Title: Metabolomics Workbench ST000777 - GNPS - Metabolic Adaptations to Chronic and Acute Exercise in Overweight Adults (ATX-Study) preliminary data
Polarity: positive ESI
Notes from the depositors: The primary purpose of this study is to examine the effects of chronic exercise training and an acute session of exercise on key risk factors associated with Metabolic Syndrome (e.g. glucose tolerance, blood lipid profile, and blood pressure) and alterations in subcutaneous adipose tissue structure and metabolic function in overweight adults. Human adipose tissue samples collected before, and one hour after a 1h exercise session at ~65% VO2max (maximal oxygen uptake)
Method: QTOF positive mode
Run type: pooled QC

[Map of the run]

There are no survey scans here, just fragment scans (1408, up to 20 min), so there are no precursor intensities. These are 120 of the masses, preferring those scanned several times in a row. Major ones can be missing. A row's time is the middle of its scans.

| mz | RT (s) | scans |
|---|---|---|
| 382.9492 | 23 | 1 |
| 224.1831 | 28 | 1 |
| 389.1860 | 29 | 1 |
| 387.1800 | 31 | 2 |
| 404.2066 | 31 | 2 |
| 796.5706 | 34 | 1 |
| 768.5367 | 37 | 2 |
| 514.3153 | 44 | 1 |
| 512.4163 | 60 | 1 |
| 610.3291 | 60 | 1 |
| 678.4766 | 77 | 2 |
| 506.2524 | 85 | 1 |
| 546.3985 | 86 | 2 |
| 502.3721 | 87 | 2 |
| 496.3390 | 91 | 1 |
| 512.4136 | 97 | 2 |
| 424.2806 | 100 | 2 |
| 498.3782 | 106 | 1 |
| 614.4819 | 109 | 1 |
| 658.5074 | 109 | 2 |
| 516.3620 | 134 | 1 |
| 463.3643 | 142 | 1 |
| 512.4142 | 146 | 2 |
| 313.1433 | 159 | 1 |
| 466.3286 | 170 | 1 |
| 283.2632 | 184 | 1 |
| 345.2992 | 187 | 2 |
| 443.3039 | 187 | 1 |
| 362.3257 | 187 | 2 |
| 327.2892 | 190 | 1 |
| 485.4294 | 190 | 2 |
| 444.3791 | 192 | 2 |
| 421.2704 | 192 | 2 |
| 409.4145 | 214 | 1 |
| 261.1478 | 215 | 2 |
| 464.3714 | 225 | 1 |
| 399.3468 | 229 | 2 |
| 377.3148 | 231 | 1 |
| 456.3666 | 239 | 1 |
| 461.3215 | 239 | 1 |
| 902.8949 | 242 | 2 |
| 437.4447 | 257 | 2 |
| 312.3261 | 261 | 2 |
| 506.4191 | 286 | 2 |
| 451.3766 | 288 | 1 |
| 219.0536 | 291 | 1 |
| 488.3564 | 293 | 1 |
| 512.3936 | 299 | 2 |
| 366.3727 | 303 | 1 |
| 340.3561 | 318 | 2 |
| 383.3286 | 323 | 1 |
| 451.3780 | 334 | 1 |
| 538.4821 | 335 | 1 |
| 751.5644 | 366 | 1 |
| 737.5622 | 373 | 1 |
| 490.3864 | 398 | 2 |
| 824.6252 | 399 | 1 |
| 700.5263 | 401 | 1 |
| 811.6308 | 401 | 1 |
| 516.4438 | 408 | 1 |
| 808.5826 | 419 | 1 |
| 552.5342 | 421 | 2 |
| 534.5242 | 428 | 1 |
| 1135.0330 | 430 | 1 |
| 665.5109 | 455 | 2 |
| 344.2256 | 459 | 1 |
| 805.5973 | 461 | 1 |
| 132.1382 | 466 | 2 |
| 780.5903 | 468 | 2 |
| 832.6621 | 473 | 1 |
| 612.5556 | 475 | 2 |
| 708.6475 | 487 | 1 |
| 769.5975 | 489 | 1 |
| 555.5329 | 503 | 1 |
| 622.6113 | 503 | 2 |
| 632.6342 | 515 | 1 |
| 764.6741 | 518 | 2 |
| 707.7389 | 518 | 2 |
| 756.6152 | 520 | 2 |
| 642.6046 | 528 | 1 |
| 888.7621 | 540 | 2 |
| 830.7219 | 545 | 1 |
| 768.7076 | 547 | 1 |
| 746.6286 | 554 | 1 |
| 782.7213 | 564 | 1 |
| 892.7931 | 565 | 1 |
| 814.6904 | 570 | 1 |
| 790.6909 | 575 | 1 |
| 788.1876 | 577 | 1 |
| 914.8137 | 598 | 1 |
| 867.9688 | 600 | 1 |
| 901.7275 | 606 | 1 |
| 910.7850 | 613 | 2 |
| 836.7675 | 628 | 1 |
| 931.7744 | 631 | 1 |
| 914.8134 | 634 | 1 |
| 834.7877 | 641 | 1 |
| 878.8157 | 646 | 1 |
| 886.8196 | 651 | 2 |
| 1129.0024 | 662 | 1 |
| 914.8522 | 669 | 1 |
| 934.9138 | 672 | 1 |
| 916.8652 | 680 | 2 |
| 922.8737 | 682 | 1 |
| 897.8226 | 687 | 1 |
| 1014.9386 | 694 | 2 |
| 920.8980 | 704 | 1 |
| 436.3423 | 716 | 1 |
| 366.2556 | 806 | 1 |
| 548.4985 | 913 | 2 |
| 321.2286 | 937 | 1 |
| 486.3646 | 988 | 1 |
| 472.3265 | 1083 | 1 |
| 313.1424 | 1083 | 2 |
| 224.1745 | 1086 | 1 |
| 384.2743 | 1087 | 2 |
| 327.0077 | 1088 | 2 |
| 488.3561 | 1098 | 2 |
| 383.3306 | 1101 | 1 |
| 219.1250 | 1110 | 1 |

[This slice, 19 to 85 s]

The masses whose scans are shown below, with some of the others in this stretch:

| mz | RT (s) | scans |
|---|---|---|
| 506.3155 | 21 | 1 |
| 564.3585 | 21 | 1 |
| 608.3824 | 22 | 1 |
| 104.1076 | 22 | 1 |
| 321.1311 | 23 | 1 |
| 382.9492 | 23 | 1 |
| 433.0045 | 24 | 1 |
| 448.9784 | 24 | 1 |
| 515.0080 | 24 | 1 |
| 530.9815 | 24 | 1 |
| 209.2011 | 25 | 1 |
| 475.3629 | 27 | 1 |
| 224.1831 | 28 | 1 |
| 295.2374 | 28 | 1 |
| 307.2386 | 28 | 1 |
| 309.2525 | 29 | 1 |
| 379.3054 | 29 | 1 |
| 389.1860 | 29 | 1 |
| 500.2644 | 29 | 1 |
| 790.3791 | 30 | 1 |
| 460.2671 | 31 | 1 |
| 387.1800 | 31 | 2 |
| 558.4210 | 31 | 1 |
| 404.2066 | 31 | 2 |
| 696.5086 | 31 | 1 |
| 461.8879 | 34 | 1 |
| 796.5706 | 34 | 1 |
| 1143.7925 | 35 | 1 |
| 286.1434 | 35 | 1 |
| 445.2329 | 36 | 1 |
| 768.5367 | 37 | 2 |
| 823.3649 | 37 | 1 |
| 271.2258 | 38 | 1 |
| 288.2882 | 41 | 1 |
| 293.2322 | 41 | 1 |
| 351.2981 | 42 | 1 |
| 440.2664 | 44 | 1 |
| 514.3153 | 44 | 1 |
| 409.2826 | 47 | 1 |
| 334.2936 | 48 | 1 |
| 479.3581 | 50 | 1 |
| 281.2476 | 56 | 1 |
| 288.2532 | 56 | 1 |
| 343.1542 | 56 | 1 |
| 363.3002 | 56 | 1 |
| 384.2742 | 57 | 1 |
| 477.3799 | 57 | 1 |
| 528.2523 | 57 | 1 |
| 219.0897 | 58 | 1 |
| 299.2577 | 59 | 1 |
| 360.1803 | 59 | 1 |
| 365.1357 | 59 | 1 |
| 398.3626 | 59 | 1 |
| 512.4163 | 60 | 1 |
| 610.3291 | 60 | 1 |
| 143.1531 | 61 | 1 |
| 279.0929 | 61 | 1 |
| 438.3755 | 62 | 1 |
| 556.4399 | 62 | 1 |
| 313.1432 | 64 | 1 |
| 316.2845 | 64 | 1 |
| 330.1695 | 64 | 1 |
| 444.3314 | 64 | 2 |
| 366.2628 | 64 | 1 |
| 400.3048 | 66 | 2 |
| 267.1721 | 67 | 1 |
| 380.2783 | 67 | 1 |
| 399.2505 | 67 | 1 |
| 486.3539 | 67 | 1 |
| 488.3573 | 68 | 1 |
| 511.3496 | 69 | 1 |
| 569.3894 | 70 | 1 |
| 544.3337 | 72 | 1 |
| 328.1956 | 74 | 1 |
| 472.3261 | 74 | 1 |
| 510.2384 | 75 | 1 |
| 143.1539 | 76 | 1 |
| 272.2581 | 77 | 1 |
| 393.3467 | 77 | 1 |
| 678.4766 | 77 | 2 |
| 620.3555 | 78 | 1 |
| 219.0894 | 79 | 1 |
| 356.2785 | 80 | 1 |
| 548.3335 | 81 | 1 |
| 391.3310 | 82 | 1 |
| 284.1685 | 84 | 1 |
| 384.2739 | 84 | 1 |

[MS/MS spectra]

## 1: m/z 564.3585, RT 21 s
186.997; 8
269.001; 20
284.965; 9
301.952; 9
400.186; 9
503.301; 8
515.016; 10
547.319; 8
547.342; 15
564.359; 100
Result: Tentative composition C24H54NO13+. This spectrum alone may not be enough to confirm it.

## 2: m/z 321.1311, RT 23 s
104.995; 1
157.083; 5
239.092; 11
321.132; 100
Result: Tentatively Sesamex, CCOCCOCCOC(C)Oc1ccc2c(c1)OCO2 (C15H22O6, [M+Na]+).
Ranked candidates for C15H22O6 [M+Na]+:
  Sesamex, CCOCCOCCOC(C)Oc1ccc2c(c1)OCO2, p=0.66
  not listed, p=0.34
Annotated peaks:
  321.132 C15H22NaO6+ precursor
  239.092 C12H15O5+ (C3H7NaO lost)
  157.083 C6H14NaO3+
  104.995 C4H2NaO2+

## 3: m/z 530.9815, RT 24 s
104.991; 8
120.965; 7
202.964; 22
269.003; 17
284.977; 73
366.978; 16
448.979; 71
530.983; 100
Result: Likely inorganic or metal-containing ion.

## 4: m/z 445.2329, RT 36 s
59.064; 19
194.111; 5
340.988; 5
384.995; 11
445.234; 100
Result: Ion formula C24H33N2O6+; adduct and structure open. This ion alone may not settle the call.

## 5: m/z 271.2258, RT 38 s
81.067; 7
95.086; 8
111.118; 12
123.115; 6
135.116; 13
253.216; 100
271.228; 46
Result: Ion formula C16H31O3+; adduct and structure open. Likely class: Fatty Acyls.
Annotated peaks:
  271.228 C16H31O3+ precursor
  253.216 C16H29O2+ (H2O lost)
  135.116 C10H15+
  111.118 C8H15+
  95.086 C7H11+

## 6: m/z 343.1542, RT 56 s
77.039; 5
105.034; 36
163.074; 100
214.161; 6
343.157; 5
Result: Tentative composition C20H23O5+. A better scan would help confirm this.

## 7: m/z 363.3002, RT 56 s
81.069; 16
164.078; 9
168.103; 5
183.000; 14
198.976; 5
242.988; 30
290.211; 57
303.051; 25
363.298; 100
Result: Ion formula C22H39N2O2+; adduct and structure open. A better scan would help confirm this.

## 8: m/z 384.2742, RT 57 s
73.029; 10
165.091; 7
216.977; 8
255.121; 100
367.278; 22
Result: Low-mass fragments fit 73.029 C3H5O2+. Formula candidates: C21H38NO5+, score 0.41.

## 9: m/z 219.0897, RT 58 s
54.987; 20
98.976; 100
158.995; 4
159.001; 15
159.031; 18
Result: Likely metal adduct ion.

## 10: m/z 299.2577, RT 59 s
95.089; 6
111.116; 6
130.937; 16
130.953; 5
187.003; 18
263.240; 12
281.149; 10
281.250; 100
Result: Likely formula C18H34O3 ([M+H]+, ion C18H35O3+). A better scan would help confirm this.
Ranked candidates for C18H34O3 [M+H]+:
  12-Oxooctadecanoic acid, CCCCCCC(=O)CCCCCCCCCCC(=O)O, p=0.05
  4-Oxooctadecanoic acid, CCCCCCCCCCCCCCC(=O)CCC(=O)O, p=0.04
  10-Oxooctadecanoic acid, CCCCCCCCC(=O)CCCCCCCCC(=O)O, p=0.03
  not listed, p=0.88
Annotated peaks:
  281.250 C18H33O2+ (H2O lost)
  111.116 C8H15+

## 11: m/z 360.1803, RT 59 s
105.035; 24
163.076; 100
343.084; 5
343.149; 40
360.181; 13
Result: Tentatively Di(propylene glycol) dibenzoate, CC(COCC(C)OC(=O)c1ccccc1)OC(=O)c1ccccc1 or a related isomer (C20H22O5, [M+NH4]+).
Ranked candidates for C20H22O5 [M+NH4]+:
  Di(propylene glycol) dibenzoate, CC(COCC(C)OC(=O)c1ccccc1)OC(=O)c1ccccc1, p=0.40
  3-(3-benzoyloxypropoxy)propyl benzoate, O=C(OCCCOCCCOC(=O)c1ccccc1)c1ccccc1, p=0.08
  2-(2-benzoyloxypropoxy)propyl benzoate, CC(COC(=O)c1ccccc1)OCC(C)OC(=O)c1ccccc1, p=0.04
  2-(1-benzoyloxypropan-2-yloxy)propyl benzoate, CC(COC(=O)c1ccccc1)OC(C)COC(=O)c1ccccc1, p=0.03
  not listed, p=0.45
Annotated peaks:
  360.181 C20H26NO5+ precursor
  163.076 C10H11O2+

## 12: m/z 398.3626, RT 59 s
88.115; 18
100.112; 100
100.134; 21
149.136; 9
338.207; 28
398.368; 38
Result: Ion formula C24H48NO3+; adduct and structure open.
Annotated peaks:
  100.112 C6H14N+

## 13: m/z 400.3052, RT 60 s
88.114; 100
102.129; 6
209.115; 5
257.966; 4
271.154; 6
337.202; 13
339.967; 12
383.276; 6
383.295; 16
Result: Tentative composition C22H42NO5+. A better scan would help confirm this.

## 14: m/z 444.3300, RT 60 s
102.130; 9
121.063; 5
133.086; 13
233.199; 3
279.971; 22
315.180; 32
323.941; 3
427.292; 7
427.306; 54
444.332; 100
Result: Tentatively CC(C)(C)CC(C)(C)c1ccc(OCCOCCOCCOCCOCCO)cc1 (C24H42O6, [M+NH4]+). A better scan would help confirm this.
Ranked candidates for C24H42O6 [M+NH4]+:
  CC(C)(C)CC(C)(C)c1ccc(OCCOCCOCCOCCOCCO)cc1, p=0.63
  CCCCCC(C)(C)c1ccc(OCCOCCOCCOCCOCCO)cc1, p=0.03
  not listed, p=0.34
Annotated peaks:
  444.332 C24H46NO6+ precursor
  427.306 C24H43O6+ (NH3 lost)
  315.180 C16H27O6+

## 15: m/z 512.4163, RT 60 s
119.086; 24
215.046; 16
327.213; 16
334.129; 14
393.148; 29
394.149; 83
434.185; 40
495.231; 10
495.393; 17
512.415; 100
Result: Tentative composition C26H58NO8+. A better scan would help confirm this.

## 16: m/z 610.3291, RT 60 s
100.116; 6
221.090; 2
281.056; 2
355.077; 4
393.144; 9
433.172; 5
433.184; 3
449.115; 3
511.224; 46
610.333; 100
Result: Unassigned.

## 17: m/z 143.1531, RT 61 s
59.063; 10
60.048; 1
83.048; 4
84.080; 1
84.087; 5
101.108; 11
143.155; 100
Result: Likely formula C8H18N2 ([M+H]+, ion C8H19N2+).

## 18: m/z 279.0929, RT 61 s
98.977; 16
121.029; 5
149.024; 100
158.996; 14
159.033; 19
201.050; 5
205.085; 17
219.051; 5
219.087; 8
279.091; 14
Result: Tentative composition C18H16OP+. This spectrum alone may not be enough to confirm it. Much of the strong signal is not assigned to this ion.

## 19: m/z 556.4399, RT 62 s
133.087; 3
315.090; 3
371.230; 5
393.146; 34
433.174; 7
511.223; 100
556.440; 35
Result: Tentative composition C28H62NO9+. A better scan would help confirm this. Much of the strong signal is not assigned to this ion.

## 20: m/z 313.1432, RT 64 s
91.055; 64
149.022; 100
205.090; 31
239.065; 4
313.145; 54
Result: Likely Benzyl butyl phthalate, CCCCOC(=O)c1ccccc1C(=O)OCc1ccccc1 or a close isomer (C19H20O4, [M+H]+). Likely class: Benzene and substituted derivatives.
Ranked candidates for C19H20O4 [M+H]+:
  Benzyl butyl phthalate, CCCCOC(=O)c1ccccc1C(=O)OCc1ccccc1, p=0.45
  not listed, p=0.55
Annotated peaks:
  313.145 C19H21O4+ precursor
  149.022 C8H5O3+
  91.055 C7H7+

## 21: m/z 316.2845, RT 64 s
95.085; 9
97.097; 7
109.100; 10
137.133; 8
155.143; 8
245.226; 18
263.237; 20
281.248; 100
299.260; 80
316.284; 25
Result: Ion formula C18H38NO3+; adduct and structure open. Likely class: Fatty Acyls.
Annotated peaks:
  316.284 C18H38NO3+ precursor
  299.260 C18H35O3+ (NH3 lost)
  281.248 C18H33O2+ (H2O + NH3 lost)
  263.237 C18H31O+ (2 H2O + NH3 lost)
  245.226 C18H29+
  155.143 C10H19O+
  137.133 C10H17+
  95.085 C7H11+

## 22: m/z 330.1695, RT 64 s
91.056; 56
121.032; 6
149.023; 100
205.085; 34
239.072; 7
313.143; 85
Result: Comes out with scan 20, and together they fit one molecule, C19H20O4, as [M+H]+ there and [M+NH4]+ here. [M+NH4]+ of C19H20O4: Benzyl butyl phthalate, CCCCOC(=O)c1ccccc1C(=O)OCc1ccccc1, or an isomer much like it. Likely class: Benzene and substituted derivatives.
Annotated peaks:
  313.143 C19H21O4+ (NH3 lost)
  205.085 C12H13O3+
  149.023 C8H5O3+

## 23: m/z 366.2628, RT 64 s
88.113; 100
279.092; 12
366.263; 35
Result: Tentative composition C21H36NO4+.
Ranked candidates for C21H32O4 [M+NH4]+:
  CC(=O)C1(O)CCC2C3CCC4CC(O)CCC4(C)C3C(=O)CC21C, p=0.11
  not listed, p=0.89
Annotated peaks:
  366.263 C21H36NO4+ precursor
  88.113 C5H14N+

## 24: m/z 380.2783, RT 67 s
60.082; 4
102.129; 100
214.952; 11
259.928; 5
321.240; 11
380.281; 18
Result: Tentative composition C22H38NO4+.
Ranked candidates:
  CCC(C)(C)C(O)(C(=O)OCC[N+](CC)(CC)CC)c1ccc(OC)cc1 as [M]+, p=0.11
  CCCCCCNC(=O)OOC(C)Oc1ccc(C(C(C)C)C(C)C)cc1 as [M+H]+, p=0.03
  not listed, p=0.86
Annotated peaks:
  380.281 C22H38NO4+ precursor
  102.129 C6H16N+

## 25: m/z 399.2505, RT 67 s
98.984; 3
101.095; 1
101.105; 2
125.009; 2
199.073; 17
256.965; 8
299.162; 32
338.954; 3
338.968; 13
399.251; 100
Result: Tentatively Tri(butoxyethyl)phosphate, CCCCOCCOP(=O)(OCCOCCCC)OCCOCCCC (C18H39O7P, [M+H]+).
Ranked candidates for C18H39O7P [M+H]+:
  Tri(butoxyethyl)phosphate, CCCCOCCOP(=O)(OCCOCCCC)OCCOCCCC, p=0.56
  not listed, p=0.44
Annotated peaks:
  399.251 C18H40O7P+ precursor
  299.162 C12H28O6P+
  199.073 C6H16O5P+
  101.095 C6H13O+
  98.984 H4O4P+

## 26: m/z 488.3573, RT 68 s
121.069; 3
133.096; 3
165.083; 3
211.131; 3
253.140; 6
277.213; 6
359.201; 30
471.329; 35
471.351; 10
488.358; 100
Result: Tentative composition C26H50NO7+. This spectrum alone may not be enough to confirm it.

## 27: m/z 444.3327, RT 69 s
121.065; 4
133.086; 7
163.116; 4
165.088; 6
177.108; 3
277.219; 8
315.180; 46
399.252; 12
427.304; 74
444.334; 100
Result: Tentatively CC(C)(C)CC(C)(C)c1ccc(OCCOCCOCCOCCOCCO)cc1 or a related isomer (C24H42O6, [M+NH4]+). Likely class: Benzene and substituted derivatives.
Ranked candidates for C24H42O6 [M+NH4]+:
  CC(C)(C)CC(C)(C)c1ccc(OCCOCCOCCOCCOCCO)cc1, p=0.45
  not listed, p=0.55
Annotated peaks:
  444.334 C24H46NO6+ precursor
  427.304 C24H43O6+ (NH3 lost)
  315.180 C16H27O6+
  121.065 C8H9O+

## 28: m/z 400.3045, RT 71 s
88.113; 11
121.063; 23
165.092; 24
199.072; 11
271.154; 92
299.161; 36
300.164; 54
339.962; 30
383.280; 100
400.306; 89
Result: Tentatively Triton X-45(n=4), CC(C)(C)CC(C)(C)c1ccc(OCCOCCOCCOCCO)cc1 (C22H38O5, [M+NH4]+).
Ranked candidates for C22H38O5 [M+NH4]+:
  Triton X-45(n=4), CC(C)(C)CC(C)(C)c1ccc(OCCOCCOCCOCCO)cc1, p=0.60
  not listed, p=0.40
Annotated peaks:
  400.306 C22H42NO5+ precursor
  383.280 C22H39O5+ (NH3 lost)
  271.154 C14H23O5+
  165.092 C10H13O2+

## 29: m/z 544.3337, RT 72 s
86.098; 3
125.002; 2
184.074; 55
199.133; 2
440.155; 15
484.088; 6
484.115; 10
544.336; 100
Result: Tentatively the lipid LPC 20:4 (C28H50NO7P, [M+H]+).
Annotated peaks:
  544.336 C28H51NO7P+ precursor
  199.133 C11H19O3+
  184.074 C5H15NO4P+
  86.098 C5H12N+

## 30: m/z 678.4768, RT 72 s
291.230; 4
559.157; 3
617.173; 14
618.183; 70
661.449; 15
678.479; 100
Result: Tentative composition C35H68NO11+.

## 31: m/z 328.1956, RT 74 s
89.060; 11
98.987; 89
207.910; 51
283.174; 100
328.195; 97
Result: Tentative composition C13H30NO8+. A better scan would help confirm this.

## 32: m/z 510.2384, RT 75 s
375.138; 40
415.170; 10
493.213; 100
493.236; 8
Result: Mass differences fit NH3 to 493.213. Formula candidates: C31H32N3O4+, score 0.46.

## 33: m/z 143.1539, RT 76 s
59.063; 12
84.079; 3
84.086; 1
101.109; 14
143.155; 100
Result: Tentative composition C8H19N2+. A better scan would help confirm this.

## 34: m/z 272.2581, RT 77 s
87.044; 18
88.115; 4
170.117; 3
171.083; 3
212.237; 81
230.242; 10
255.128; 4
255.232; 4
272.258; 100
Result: Likely formula C16H33NO2 ([M+H]+, ion C16H34NO2+).
Ranked candidates for C16H33NO2 [M+H]+:
  CCCCCCCCCCCCNCCOC(C)=O (in silico), p=0.13
  not listed, p=0.87
Annotated peaks:
  272.258 C16H34NO2+ precursor
  255.232 C16H31O2+ (NH3 lost)
  212.237 C14H30N+ (C2H4O2 lost)
  87.044 C4H7O2+

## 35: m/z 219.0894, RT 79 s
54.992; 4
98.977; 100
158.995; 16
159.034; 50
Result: Likely metal adduct ion.

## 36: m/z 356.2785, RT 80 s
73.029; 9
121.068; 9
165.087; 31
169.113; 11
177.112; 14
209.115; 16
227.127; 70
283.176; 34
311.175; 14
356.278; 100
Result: Tentatively CC(C)(C)CC(C)(C)c1ccc(OCCOCCOCCO)cc1 or a related isomer (C20H34O4, [M+NH4]+).

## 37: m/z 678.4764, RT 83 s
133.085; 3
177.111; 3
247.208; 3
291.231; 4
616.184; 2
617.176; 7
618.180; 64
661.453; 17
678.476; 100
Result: Tentative composition C35H68NO11+.

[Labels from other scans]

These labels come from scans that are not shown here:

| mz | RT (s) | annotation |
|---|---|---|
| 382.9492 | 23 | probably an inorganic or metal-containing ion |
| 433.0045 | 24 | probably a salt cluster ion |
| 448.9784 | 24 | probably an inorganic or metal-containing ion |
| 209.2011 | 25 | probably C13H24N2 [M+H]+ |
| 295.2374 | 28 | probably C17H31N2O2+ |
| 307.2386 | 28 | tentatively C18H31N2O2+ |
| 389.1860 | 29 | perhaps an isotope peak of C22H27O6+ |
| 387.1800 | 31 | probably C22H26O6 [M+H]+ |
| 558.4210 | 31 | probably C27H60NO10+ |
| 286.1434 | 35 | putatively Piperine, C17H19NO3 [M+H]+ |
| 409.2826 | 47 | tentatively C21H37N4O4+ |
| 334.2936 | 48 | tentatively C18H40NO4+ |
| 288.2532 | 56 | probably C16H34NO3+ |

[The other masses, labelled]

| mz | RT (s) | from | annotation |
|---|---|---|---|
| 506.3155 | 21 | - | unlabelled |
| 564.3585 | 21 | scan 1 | tentatively C24H54NO13+ |
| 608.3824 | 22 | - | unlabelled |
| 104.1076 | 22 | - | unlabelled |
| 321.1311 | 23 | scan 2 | tentatively Sesamex, C15H22O6 [M+Na]+ |
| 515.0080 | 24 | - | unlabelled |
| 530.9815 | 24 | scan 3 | probably an inorganic or metal-containing ion |
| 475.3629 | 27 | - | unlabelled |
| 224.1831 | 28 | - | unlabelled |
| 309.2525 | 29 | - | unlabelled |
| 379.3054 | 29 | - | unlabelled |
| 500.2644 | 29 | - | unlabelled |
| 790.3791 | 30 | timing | probably [2M+NH4]+ of the molecule that gives 387.1800 (C22H26O6) |
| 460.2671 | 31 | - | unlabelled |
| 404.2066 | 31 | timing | probably [M+NH4]+ of the molecule that gives 387.1800 (C22H26O6) |
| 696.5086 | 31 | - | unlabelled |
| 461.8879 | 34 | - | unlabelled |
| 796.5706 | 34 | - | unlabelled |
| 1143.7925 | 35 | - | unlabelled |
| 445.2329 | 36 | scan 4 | probably C24H33N2O6+ |
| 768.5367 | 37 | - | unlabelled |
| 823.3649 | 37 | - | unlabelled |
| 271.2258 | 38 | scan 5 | C16H31O3+ |
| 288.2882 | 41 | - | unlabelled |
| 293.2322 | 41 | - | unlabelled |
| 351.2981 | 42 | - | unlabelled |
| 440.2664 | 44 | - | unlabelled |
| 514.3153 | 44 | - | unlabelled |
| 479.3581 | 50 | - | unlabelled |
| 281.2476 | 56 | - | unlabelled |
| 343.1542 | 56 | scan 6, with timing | probably [M+H]+ of the molecule that gives 360.1803 (tentatively Di(propylene glycol) dibenzoate or an isomer), usually a lab contaminant |
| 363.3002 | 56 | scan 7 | probably C22H39N2O2+ |
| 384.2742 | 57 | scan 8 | unlabelled |
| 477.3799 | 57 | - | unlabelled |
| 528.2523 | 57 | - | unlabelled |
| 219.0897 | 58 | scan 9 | probably a metal adduct ion |
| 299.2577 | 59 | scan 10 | probably C18H34O3 [M+H]+ |
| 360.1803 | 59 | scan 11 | tentatively Di(propylene glycol) dibenzoate or an isomer, C20H22O5 [M+NH4]+, usually a lab contaminant |
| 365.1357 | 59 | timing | probably [M+Na]+ of the molecule that gives 360.1803 (tentatively Di(propylene glycol) dibenzoate or an isomer), usually a lab contaminant |
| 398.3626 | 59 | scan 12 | C24H48NO3+ |
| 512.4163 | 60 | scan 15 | tentatively C26H58NO8+ |
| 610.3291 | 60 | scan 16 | unlabelled |
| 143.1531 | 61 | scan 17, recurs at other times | probably C8H18N2 [M+H]+ (perhaps background, or a peak's tail) |
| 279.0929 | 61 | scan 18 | tentatively C18H16OP+ (the spectrum may be mixed) |
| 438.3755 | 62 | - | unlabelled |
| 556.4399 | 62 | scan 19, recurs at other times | tentatively C28H62NO9+ (the spectrum may be mixed) (perhaps background, or a peak's tail) |
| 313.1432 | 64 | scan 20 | likely Benzyl butyl phthalate or an isomer, C19H20O4 [M+H]+, usually a lab contaminant |
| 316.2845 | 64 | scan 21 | C18H38NO3+ |
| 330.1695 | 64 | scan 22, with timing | probably [M+NH4]+ of the molecule that gives 313.1432 (likely Benzyl butyl phthalate or an isomer), usually a lab contaminant |
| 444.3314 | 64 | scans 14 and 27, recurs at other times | tentatively CC(C)(C)CC(C)(C)c1ccc(OCCOCCOCCOCCOCCO)cc1, C24H42O6 [M+NH4]+, usually a lab contaminant (perhaps background, or a peak's tail) |
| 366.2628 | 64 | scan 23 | tentatively C21H36NO4+ |
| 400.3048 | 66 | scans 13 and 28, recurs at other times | tentatively Triton X-45(n=4), C22H38O5 [M+NH4]+, usually a lab contaminant (perhaps background, or a peak's tail) |
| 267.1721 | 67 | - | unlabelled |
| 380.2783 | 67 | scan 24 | tentatively C22H38NO4+ |
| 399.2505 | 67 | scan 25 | tentatively Tri(butoxyethyl)phosphate, C18H39O7P [M+H]+, usually a lab contaminant |
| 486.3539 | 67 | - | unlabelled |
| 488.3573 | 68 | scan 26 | tentatively C26H50NO7+ |
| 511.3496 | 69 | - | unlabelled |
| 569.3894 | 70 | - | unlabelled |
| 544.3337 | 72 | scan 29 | tentatively LPC 20:4, C28H50NO7P [M+H]+ |
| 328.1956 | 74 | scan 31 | tentatively C13H30NO8+ |
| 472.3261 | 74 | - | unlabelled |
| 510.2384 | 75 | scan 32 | unlabelled |
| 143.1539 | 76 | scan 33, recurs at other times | tentatively C8H19N2+ (perhaps background, or a peak's tail) |
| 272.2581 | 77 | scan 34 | probably C16H33NO2 [M+H]+ |
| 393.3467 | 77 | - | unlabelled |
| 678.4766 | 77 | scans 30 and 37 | tentatively C35H68NO11+, in a PEG-type series, so probably a contaminant |
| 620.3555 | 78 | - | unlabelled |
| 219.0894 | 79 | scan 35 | probably a metal adduct ion |
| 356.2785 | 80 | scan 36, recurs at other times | tentatively CC(C)(C)CC(C)(C)c1ccc(OCCOCCOCCO)cc1 or an isomer, C20H34O4 [M+NH4]+, usually a lab contaminant (perhaps background, or a peak's tail) |
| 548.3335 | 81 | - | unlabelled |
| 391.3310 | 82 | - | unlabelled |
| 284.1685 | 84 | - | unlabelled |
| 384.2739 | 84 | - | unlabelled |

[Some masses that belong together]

- At 31 s, 3 masses probably come from one molecule, C22H26O6: 387.1800 [M+H]+, 404.2066 [M+NH4]+ and 790.3791 [2M+NH4]+.
- At 59 s, 3 masses probably come from one molecule, tentatively Di(propylene glycol) dibenzoate or an isomer (C20H22O5), usually a lab contaminant: 360.1803 [M+NH4]+, 343.1542 [M+H]+ and 365.1357 [M+Na]+.
- At 64 s, 2 masses probably come from one molecule, likely Benzyl butyl phthalate or an isomer (C19H20O4), usually a lab contaminant: 313.1432 [M+H]+ and 330.1695 [M+NH4]+.